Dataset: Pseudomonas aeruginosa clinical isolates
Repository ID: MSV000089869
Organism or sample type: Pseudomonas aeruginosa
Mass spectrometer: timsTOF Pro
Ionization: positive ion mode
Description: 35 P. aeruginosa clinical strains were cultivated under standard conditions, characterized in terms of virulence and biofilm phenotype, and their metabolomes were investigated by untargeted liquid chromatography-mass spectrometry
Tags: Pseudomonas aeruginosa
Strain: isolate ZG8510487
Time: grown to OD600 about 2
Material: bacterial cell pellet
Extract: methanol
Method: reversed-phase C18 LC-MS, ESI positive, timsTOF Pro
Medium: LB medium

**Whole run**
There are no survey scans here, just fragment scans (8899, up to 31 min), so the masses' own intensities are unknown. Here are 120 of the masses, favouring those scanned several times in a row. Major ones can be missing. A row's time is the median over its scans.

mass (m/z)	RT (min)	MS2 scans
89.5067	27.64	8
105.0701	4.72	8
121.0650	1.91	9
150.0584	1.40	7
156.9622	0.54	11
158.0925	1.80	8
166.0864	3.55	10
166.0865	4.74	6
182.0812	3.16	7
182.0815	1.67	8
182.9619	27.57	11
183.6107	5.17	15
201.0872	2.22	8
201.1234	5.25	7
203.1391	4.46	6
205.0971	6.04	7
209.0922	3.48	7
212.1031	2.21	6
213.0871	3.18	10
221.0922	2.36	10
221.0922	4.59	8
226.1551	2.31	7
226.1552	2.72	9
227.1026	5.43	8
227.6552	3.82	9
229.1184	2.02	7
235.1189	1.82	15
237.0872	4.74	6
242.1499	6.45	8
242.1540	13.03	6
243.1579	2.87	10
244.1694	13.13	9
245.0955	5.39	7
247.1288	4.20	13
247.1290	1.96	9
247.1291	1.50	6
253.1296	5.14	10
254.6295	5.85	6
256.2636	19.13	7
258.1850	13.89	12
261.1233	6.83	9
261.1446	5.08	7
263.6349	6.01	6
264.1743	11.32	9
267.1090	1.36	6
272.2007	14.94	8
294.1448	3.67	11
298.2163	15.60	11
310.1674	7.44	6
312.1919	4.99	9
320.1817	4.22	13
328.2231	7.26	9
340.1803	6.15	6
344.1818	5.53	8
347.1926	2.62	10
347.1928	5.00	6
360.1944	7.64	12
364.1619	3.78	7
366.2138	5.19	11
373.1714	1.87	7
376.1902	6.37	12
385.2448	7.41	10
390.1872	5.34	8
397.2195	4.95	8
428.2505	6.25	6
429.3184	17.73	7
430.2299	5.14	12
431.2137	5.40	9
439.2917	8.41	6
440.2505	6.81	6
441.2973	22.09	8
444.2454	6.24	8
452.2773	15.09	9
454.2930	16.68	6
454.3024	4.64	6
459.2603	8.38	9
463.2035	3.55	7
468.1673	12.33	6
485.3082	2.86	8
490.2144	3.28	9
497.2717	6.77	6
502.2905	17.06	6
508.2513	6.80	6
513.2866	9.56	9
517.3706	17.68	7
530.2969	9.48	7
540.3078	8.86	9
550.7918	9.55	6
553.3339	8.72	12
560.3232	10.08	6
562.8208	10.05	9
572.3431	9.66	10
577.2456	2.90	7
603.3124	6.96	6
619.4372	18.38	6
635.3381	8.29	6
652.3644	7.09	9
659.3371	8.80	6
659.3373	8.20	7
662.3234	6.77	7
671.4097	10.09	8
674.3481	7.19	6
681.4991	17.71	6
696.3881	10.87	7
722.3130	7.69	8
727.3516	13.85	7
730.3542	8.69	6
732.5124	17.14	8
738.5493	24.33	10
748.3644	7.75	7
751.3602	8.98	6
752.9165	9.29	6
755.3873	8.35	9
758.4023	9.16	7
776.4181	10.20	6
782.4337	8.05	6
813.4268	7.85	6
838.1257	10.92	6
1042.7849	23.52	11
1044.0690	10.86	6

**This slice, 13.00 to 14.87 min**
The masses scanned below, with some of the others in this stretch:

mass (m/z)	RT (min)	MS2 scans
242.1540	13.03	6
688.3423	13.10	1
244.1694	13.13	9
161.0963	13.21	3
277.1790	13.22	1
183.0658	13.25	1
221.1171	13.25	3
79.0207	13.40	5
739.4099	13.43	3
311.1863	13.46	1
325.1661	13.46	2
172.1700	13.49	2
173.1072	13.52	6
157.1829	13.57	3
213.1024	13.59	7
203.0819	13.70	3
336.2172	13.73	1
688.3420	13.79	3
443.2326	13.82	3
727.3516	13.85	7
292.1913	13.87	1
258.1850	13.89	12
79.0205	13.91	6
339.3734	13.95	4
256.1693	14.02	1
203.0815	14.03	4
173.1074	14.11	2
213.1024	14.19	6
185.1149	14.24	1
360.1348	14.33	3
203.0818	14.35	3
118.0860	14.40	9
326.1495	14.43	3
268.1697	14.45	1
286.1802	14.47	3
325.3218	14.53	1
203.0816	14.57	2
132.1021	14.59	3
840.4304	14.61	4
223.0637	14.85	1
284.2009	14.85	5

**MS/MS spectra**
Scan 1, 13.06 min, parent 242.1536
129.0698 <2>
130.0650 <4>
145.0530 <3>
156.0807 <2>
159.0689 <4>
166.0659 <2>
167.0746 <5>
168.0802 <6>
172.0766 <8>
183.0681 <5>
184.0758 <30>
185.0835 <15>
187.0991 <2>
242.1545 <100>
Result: Formula only (level 4): ion C16H20NO+; adduct uncertain.
Assigned peaks: 129.0698 C10H9+; 130.0650 C9H8N+; 156.0807 C11H10N+; 159.0689 C10H9NO+•; 168.0802 C12H10N+; 172.0766 C11H10NO+; 184.0758 C12H10NO+; 185.0835 C12H11NO+•; 242.1545 C16H20NO+ (precursor)

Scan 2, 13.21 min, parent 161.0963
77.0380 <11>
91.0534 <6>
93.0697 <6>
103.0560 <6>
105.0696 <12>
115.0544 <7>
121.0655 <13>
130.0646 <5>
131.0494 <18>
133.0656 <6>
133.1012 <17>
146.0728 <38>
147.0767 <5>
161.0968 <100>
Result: Composition C11H13O+; not identified further.
Assigned peaks: 77.0380 C6H5+; 91.0534 C7H7+; 93.0697 C7H9+; 105.0696 C8H9+; 115.0544 C9H7+; 121.0655 C8H9O+; 131.0494 C9H7O+; 133.0656 C9H9O+; 133.1012 C10H13+; 146.0728 C10H10O+•; 161.0968 C11H13O+ (precursor)

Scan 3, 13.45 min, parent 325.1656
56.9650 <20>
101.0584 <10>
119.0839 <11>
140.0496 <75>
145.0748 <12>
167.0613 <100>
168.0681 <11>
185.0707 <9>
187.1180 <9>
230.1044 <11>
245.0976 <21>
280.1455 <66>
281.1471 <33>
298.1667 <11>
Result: Likely formula C18H20N4O2 ([M+H]+, ion C18H21N4O2+).
Assigned peaks: 140.0496 C10H6N+; 167.0613 C11H7N2+; 168.0681 C11H8N2+•; 185.0707 C11H9N2O+; 230.1044 C13H14N2O2+•; 280.1455 C17H18N3O+

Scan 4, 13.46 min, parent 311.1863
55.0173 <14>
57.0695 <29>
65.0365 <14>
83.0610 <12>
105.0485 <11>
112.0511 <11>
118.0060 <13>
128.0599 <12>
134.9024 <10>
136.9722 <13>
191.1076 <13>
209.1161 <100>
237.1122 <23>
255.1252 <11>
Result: Composition C17H27O5+; not identified further. A better scan would help confirm this.

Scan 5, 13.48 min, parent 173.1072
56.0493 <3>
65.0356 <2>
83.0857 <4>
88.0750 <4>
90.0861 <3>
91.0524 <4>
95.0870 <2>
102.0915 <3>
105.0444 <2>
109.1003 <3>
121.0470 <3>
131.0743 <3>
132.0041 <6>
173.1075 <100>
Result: Best ion formula, uncertain: C11H13N2+.

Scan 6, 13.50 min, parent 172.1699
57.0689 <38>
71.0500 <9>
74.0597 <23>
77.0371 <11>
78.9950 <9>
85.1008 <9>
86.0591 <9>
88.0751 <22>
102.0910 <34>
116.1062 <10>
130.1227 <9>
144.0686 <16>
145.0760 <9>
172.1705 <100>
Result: Likely formula C10H21NO ([M+H]+, ion C10H22NO+).

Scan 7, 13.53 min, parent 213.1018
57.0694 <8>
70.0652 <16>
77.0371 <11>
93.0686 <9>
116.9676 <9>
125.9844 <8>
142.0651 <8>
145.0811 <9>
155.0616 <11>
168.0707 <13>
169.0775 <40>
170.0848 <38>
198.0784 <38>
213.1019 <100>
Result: Likely formula C13H12N2O ([M+H]+, ion C13H13N2O+).

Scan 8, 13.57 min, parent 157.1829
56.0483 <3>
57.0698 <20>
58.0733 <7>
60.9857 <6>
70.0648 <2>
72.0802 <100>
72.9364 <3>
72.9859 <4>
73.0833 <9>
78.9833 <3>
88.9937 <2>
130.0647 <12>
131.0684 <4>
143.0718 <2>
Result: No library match. No confident formula.

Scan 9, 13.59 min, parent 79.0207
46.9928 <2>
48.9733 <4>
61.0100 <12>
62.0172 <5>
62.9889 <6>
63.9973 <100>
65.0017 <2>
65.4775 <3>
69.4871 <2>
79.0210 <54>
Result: [M+H]+ of C2H6OS, probably Dimethyl sulfoxide, C[S+](C)[O-].
Possible structures for C2H6OS [M+H]+ (probability): 0.78 Dimethyl sulfoxide, C[S+](C)[O-]; 0.22 something else
Assigned peaks: 61.0100 C2H5S+; 79.0210 C2H7OS+ (precursor)

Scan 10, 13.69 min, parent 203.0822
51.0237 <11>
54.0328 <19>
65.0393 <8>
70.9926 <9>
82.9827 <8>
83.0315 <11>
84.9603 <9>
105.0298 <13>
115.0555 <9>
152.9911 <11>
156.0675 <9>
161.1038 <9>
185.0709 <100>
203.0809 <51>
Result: Likely formula C11H10N2O2 ([M+H]+, ion C11H11N2O2+).
Possible structures for C11H10N2O2 [M+H]+ (probability): 0.14 Vasicinone, O=c1c2ccccc2nc2n1CCC2O; 0.86 something else
Assigned peaks: 51.0237 C4H3+; 65.0393 C5H5+; 185.0709 C11H9N2O+; 203.0809 C11H11N2O2+ (precursor)

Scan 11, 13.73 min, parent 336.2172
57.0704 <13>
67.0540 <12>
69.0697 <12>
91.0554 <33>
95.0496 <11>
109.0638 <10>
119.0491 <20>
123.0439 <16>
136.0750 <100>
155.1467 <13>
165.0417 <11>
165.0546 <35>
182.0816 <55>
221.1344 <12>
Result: [M+H]+ of C19H29NO4, probably C10:0 N-Acyl Tyrosine, CCCCCCCCCC(=O)NC(Cc1ccc(O)cc1)C(=O)O. Likely class: Carboxylic acids and derivatives.
Possible structures for C19H29NO4 [M+H]+ (probability): 0.73 C10:0 N-Acyl Tyrosine, CCCCCCCCCC(=O)NC(Cc1ccc(O)cc1)C(=O)O; 0.27 something else
Assigned peaks: 57.0704 C4H9+; 67.0540 C5H7+; 69.0697 C5H9+; 95.0496 C6H7O+; 119.0491 C8H7O+; 123.0439 C7H7O2+; 136.0750 C8H10NO+ tyrosine immonium; 165.0417 C8H7NO3+•; 165.0546 C9H9O3+; 182.0816 C9H12NO3+

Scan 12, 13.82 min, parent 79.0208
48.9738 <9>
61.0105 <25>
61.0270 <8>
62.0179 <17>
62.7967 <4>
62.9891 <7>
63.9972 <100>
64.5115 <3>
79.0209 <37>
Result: [M+H]+ of C2H6OS, probably Dimethyl sulfoxide, C[S+](C)[O-].
Possible structures for C2H6OS [M+H]+ (probability): 0.78 Dimethyl sulfoxide, C[S+](C)[O-]; 0.22 something else
Assigned peaks: 48.9738 HOS+; 61.0105 C2H5S+; 62.9891 CH3OS+; 79.0209 C2H7OS+ (precursor)

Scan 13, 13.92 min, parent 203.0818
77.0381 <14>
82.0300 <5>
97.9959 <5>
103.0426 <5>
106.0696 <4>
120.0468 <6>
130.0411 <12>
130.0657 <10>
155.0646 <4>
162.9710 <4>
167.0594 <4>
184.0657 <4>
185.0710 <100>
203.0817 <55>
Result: [M+H]+ of C11H10N2O2, probably Vasicinone, O=c1c2ccccc2nc2n1CCC2O. Likely class: Diazanaphthalenes. A better scan would help confirm this.
Possible structures for C11H10N2O2 [M+H]+ (probability): 0.83 Vasicinone, O=c1c2ccccc2nc2n1CCC2O; 0.17 something else
Assigned peaks: 77.0381 C6H5+ phenyl; 130.0411 C9H6O+•; 130.0657 C9H8N+; 185.0710 C11H9N2O+; 203.0817 C11H11N2O2+ (precursor)

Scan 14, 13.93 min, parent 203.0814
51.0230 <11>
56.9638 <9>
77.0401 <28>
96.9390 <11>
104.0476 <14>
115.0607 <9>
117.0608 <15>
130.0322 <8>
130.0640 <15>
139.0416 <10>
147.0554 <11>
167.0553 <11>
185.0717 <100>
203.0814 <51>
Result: [M+H]+ of C11H10N2O2, probably Vasicinone, O=c1c2ccccc2nc2n1CCC2O. Likely class: Diazanaphthalenes.
Possible structures for C11H10N2O2 [M+H]+ (probability): 0.71 Vasicinone, O=c1c2ccccc2nc2n1CCC2O; 0.29 something else
Assigned peaks: 51.0230 C4H3+; 147.0554 C8H7N2O+; 185.0717 C11H9N2O+; 203.0814 C11H11N2O2+ (precursor)

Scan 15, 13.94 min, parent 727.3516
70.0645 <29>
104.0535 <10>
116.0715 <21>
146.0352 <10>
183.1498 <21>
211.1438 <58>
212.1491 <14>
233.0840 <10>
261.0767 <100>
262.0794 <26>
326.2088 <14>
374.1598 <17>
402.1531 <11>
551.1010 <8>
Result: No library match. No confident formula. Fragments with one fitting formula: 70.0645 C4H8N+. Commonly read as 70.0645 (proline immonium), though other structures fit.

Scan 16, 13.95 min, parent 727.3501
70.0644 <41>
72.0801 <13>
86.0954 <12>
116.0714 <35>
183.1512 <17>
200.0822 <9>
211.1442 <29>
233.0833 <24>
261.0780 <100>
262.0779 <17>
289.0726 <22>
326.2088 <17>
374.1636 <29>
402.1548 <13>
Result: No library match. No confident formula. Fragments with one fitting formula: 116.0714 C5H10NO2+.

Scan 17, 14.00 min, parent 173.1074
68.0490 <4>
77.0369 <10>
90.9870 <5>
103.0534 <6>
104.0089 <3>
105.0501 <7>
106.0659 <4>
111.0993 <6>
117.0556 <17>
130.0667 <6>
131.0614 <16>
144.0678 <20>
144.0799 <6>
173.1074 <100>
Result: Composition C11H13N2+; not identified further. A better scan would help confirm this.

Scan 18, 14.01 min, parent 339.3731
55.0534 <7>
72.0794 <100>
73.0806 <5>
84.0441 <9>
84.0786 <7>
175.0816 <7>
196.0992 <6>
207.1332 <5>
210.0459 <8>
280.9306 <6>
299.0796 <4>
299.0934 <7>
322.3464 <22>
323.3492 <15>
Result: Best ion formula, uncertain: C22H47N2+. A better scan would help confirm this.

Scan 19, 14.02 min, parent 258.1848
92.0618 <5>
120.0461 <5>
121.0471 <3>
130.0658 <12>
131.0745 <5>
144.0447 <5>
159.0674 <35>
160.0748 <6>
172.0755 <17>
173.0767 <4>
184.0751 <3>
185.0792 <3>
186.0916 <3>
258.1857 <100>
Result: Likely formula C17H23NO ([M+H]+, ion C17H24NO+). A better scan would help confirm this.
Possible structures for C17H23NO [M+H]+ (probability): 0.12 2-n-octyl-4-hydroxyquinoline, CCCCCCCCc1cc(=O)c2ccccc2[nH]1; 0.06 2-(5-methylheptyl)-1H-quinolin-4-one, CCC(C)CCCCc1cc(=O)c2ccccc2[nH]1; 0.82 something else
Assigned peaks: 92.0618 C7H8+•; 130.0658 C9H8N+; 144.0447 C9H6NO+; 159.0674 C10H9NO+•; 172.0755 C11H10NO+; 186.0916 C12H12NO+; 258.1857 C17H24NO+ (precursor)

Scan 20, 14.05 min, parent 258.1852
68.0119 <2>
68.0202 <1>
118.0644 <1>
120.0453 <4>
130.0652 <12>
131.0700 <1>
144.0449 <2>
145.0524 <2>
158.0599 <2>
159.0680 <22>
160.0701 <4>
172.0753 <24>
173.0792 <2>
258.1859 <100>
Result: [M+H]+ of C17H23NO; best candidate, uncertain: 2-n-octyl-4-hydroxyquinoline, CCCCCCCCc1cc(=O)c2ccccc2[nH]1. Likely class: Quinolines and derivatives.
Possible structures for C17H23NO [M+H]+ (probability): 0.69 2-n-octyl-4-hydroxyquinoline, CCCCCCCCc1cc(=O)c2ccccc2[nH]1; 0.03 2-(6-methylheptyl)-1H-quinolin-4-one, CC(C)CCCCCc1cc(=O)c2ccccc2[nH]1; 0.28 something else
Assigned peaks: 120.0453 C7H6NO+; 130.0652 C9H8N+; 144.0449 C9H6NO+; 158.0599 C10H8NO+; 159.0680 C10H9NO+•; 172.0753 C11H10NO+; 258.1859 C17H24NO+ (precursor)

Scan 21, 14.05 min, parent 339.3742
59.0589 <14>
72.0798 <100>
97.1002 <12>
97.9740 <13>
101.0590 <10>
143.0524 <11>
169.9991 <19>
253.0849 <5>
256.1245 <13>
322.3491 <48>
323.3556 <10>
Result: Best ion formula, uncertain: C22H47N2+. A better scan would help confirm this.

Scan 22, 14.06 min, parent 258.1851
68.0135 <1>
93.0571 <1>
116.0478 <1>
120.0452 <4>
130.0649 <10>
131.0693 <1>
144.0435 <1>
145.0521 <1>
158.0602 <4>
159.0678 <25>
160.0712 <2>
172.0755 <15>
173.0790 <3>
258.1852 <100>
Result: [M+H]+ of C17H23NO; best candidate, uncertain: 2-n-octyl-4-hydroxyquinoline, CCCCCCCCc1cc(=O)c2ccccc2[nH]1. Likely class: Quinolines and derivatives.
Possible structures for C17H23NO [M+H]+ (probability): 0.69 2-n-octyl-4-hydroxyquinoline, CCCCCCCCc1cc(=O)c2ccccc2[nH]1; 0.03 2-(6-methylheptyl)-1H-quinolin-4-one, CC(C)CCCCCc1cc(=O)c2ccccc2[nH]1; 0.28 something else
Assigned peaks: 120.0452 C7H6NO+; 130.0649 C9H8N+; 158.0602 C10H8NO+; 159.0678 C10H9NO+•; 172.0755 C11H10NO+; 258.1852 C17H24NO+ (precursor)

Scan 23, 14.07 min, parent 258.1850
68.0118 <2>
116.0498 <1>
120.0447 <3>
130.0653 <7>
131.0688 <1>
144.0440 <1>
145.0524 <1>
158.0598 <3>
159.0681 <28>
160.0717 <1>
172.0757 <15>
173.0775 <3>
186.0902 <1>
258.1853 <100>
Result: [M+H]+ of C17H23NO; best candidate, uncertain: 2-n-octyl-4-hydroxyquinoline, CCCCCCCCc1cc(=O)c2ccccc2[nH]1. Likely class: Quinolines and derivatives.
Possible structures for C17H23NO [M+H]+ (probability): 0.69 2-n-octyl-4-hydroxyquinoline, CCCCCCCCc1cc(=O)c2ccccc2[nH]1; 0.03 2-(6-methylheptyl)-1H-quinolin-4-one, CC(C)CCCCCc1cc(=O)c2ccccc2[nH]1; 0.28 something else
Assigned peaks: 120.0447 C7H6NO+; 130.0653 C9H8N+; 144.0440 C9H6NO+; 158.0598 C10H8NO+; 159.0681 C10H9NO+•; 172.0757 C11H10NO+; 258.1853 C17H24NO+ (precursor)

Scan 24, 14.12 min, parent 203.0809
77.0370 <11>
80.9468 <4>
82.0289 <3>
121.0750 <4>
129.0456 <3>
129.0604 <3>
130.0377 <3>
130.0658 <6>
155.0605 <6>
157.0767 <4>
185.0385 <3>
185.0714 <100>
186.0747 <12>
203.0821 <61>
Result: [M+H]+ of C11H10N2O2; best candidate, uncertain: Vasicinone, O=c1c2ccccc2nc2n1CCC2O. Likely class: Diazanaphthalenes.
Possible structures for C11H10N2O2 [M+H]+ (probability): 0.65 Vasicinone, O=c1c2ccccc2nc2n1CCC2O; 0.35 something else
Assigned peaks: 130.0658 C9H8N+; 155.0605 C10H7N2+; 157.0767 C10H9N2+; 185.0714 C11H9N2O+; 203.0821 C11H11N2O2+ (precursor)

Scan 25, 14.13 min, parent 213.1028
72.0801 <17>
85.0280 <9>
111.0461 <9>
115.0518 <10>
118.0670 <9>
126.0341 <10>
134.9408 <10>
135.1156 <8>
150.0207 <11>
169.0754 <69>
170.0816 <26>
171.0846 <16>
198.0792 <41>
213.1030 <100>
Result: Likely formula C13H12N2O ([M+H]+, ion C13H13N2O+).

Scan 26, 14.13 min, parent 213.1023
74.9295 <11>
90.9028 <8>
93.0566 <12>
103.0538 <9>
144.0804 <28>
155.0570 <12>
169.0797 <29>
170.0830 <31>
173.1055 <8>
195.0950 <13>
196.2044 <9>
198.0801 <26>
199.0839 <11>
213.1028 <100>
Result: Likely formula C13H12N2O ([M+H]+, ion C13H13N2O+).

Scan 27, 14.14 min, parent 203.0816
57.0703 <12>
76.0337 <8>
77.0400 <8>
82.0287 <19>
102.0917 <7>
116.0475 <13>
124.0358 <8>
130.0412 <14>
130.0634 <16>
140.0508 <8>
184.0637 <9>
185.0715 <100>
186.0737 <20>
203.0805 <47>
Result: [M+H]+ of C11H10N2O2, probably Vasicinone, O=c1c2ccccc2nc2n1CCC2O. Likely class: Diazanaphthalenes. A better scan would help confirm this.
Possible structures for C11H10N2O2 [M+H]+ (probability): 0.81 Vasicinone, O=c1c2ccccc2nc2n1CCC2O; 0.19 something else
Assigned peaks: 82.0287 C4H4NO+; 130.0412 C9H6O+•; 185.0715 C11H9N2O+; 203.0805 C11H11N2O2+ (precursor)

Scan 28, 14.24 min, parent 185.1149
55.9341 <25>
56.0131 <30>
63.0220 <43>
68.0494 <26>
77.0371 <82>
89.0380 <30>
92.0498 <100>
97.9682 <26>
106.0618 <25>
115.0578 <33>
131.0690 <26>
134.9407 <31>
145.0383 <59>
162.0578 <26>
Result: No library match. No confident formula.

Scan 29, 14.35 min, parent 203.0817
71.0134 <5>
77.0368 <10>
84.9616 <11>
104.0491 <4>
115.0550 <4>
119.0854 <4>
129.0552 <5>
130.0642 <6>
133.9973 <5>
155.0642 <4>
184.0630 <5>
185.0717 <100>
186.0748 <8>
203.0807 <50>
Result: [M+H]+ of C11H10N2O2: Vasicinone, O=c1c2ccccc2nc2n1CCC2O, or an isomer much like it. Likely class: Diazanaphthalenes.
Possible structures for C11H10N2O2 [M+H]+ (probability): 0.43 Vasicinone, O=c1c2ccccc2nc2n1CCC2O; 0.57 something else
Assigned peaks: 71.0134 C3H3O2+; 104.0491 C7H6N+; 115.0550 C9H7+; 119.0854 C9H11+; 185.0717 C11H9N2O+; 203.0807 C11H11N2O2+ (precursor)

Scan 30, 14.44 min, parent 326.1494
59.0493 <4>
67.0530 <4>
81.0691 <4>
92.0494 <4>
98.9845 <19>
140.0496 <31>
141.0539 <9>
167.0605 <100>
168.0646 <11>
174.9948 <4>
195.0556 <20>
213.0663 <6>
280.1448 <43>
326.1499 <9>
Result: Likely formula C18H19N3O3 ([M+H]+, ion C18H20N3O3+).
Possible structures for C18H19N3O3 [M+H]+ (probability): 0.05 CC(C)CC(NC(=O)c1cc2c(cn1)[nH]c1ccccc12)C(=O)O; 0.05 CCC(C)C(NC(=O)c1cc2c(cn1)[nH]c1ccccc12)C(=O)O; 0.90 something else
Assigned peaks: 59.0493 C3H7O+; 140.0496 C10H6N+; 167.0605 C11H7N2+; 195.0556 C12H7N2O+; 213.0663 C12H9N2O2+; 280.1448 C17H18N3O+; 326.1499 C18H20N3O3+ (precursor)

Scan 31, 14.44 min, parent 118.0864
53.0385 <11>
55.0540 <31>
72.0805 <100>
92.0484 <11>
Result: Composition C5H12NO2+; not identified further. Likely class: Carboxylic acids and derivatives.
Assigned peaks: 53.0385 C4H5+; 55.0540 C4H7+; 72.0805 C4H10N+

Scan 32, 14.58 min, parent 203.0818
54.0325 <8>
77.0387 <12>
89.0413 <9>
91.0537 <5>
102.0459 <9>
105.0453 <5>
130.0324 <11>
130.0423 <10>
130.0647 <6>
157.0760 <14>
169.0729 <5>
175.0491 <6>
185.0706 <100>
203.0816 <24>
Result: [M+H]+ of C11H10N2O2: Vasicinone, O=c1c2ccccc2nc2n1CCC2O, or an isomer much like it. Likely class: Diazanaphthalenes.
Possible structures for C11H10N2O2 [M+H]+ (probability): 0.43 Vasicinone, O=c1c2ccccc2nc2n1CCC2O; 0.57 something else
Assigned peaks: 77.0387 C6H5+; 91.0537 C7H7+; 105.0453 C6H5N2+; 130.0423 C9H6O+•; 130.0647 C9H8N+; 157.0760 C10H9N2+; 185.0706 C11H9N2O+; 203.0816 C11H11N2O2+ (precursor)

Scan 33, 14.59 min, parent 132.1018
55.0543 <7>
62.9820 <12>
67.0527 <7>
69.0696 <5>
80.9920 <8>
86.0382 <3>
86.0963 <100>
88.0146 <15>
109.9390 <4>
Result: Likely formula C6H13NO2 ([M+H]+, ion C6H14NO2+). Likely class: Carboxylic acids and derivatives.
Possible structures for C6H13NO2 [M+H]+ (probability): 0.32 Leucine, CC(C)CC(N)C(=O)O; 0.04 Isoleucine, CCC(C)C(N)C(=O)O; 0.64 something else
Assigned peaks: 55.0543 C4H7+; 69.0696 C5H9+; 86.0963 C5H12N+

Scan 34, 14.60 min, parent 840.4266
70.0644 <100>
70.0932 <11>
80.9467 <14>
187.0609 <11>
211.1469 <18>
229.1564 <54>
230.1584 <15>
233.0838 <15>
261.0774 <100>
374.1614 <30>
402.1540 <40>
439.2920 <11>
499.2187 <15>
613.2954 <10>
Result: Best ion formula, uncertain: C38H63N7O12P+.
Assigned peaks: 70.0644 C4H8N+; 211.1469 C9H24O3P+; 261.0774 C15H9N4O+

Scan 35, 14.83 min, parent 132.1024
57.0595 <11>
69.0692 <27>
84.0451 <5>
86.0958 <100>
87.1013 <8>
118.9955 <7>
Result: Likely formula C6H13NO2 ([M+H]+, ion C6H14NO2+). Likely class: Carboxylic acids and derivatives.
Possible structures for C6H13NO2 [M+H]+ (probability): 0.31 Leucine, CC(C)CC(N)C(=O)O; 0.05 Isoleucine, CCC(C)C(N)C(=O)O; 0.64 something else
Assigned peaks: 69.0692 C5H9+; 84.0451 C4H6NO+; 86.0958 C5H12N+

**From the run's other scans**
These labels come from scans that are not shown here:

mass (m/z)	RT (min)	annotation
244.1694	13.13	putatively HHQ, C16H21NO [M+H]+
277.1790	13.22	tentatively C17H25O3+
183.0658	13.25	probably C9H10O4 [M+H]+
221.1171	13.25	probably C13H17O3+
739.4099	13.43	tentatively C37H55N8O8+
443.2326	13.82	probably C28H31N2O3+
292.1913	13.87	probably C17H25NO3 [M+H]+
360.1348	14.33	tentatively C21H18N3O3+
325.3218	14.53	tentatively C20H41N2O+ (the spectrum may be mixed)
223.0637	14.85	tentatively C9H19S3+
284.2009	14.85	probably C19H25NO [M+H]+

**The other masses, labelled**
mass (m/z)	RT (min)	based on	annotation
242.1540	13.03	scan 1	C16H20NO+
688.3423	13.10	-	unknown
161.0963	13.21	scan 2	C11H13O+
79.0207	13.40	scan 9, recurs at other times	likely Dimethyl sulfoxide, C2H6OS [M+H]+, usually a lab contaminant (perhaps background, or a peak's tail)
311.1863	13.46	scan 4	probably C17H27O5+
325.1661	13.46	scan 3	probably C18H20N4O2 [M+H]+
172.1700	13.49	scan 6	probably C10H21NO [M+H]+
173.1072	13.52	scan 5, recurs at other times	tentatively C11H13N2+ (perhaps background, or a peak's tail)
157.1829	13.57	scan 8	unknown
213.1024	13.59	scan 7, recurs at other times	probably C13H12N2O [M+H]+ (perhaps background, or a peak's tail)
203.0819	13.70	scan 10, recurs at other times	probably C11H10N2O2 [M+H]+ (perhaps background, or a peak's tail)
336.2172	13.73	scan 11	likely C10:0 N-Acyl Tyrosine, C19H29NO4 [M+H]+
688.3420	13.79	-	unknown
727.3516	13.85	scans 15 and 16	unknown
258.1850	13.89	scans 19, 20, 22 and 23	tentatively 2-n-octyl-4-hydroxyquinoline, C17H23NO [M+H]+
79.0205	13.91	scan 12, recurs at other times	likely Dimethyl sulfoxide, C2H6OS [M+H]+, usually a lab contaminant (perhaps background, or a peak's tail)
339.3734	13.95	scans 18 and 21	tentatively C22H47N2+
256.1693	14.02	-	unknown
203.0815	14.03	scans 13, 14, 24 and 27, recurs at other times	likely Vasicinone, C11H10N2O2 [M+H]+ (perhaps background, or a peak's tail)
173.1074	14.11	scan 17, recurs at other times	probably C11H13N2+ (perhaps background, or a peak's tail)
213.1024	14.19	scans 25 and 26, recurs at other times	probably C13H12N2O [M+H]+ (perhaps background, or a peak's tail)
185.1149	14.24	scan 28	unknown
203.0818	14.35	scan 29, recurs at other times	Vasicinone or an isomer, C11H10N2O2 [M+H]+ (perhaps background, or a peak's tail)
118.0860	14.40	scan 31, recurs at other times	C5H12NO2+ (perhaps background, or a peak's tail)
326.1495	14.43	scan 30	probably C18H19N3O3 [M+H]+
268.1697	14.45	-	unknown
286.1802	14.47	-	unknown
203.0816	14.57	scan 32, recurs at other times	Vasicinone or an isomer, C11H10N2O2 [M+H]+ (perhaps background, or a peak's tail)
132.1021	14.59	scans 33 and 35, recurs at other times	probably C6H13NO2 [M+H]+ (perhaps background, or a peak's tail)
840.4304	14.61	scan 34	tentatively C38H63N7O12P+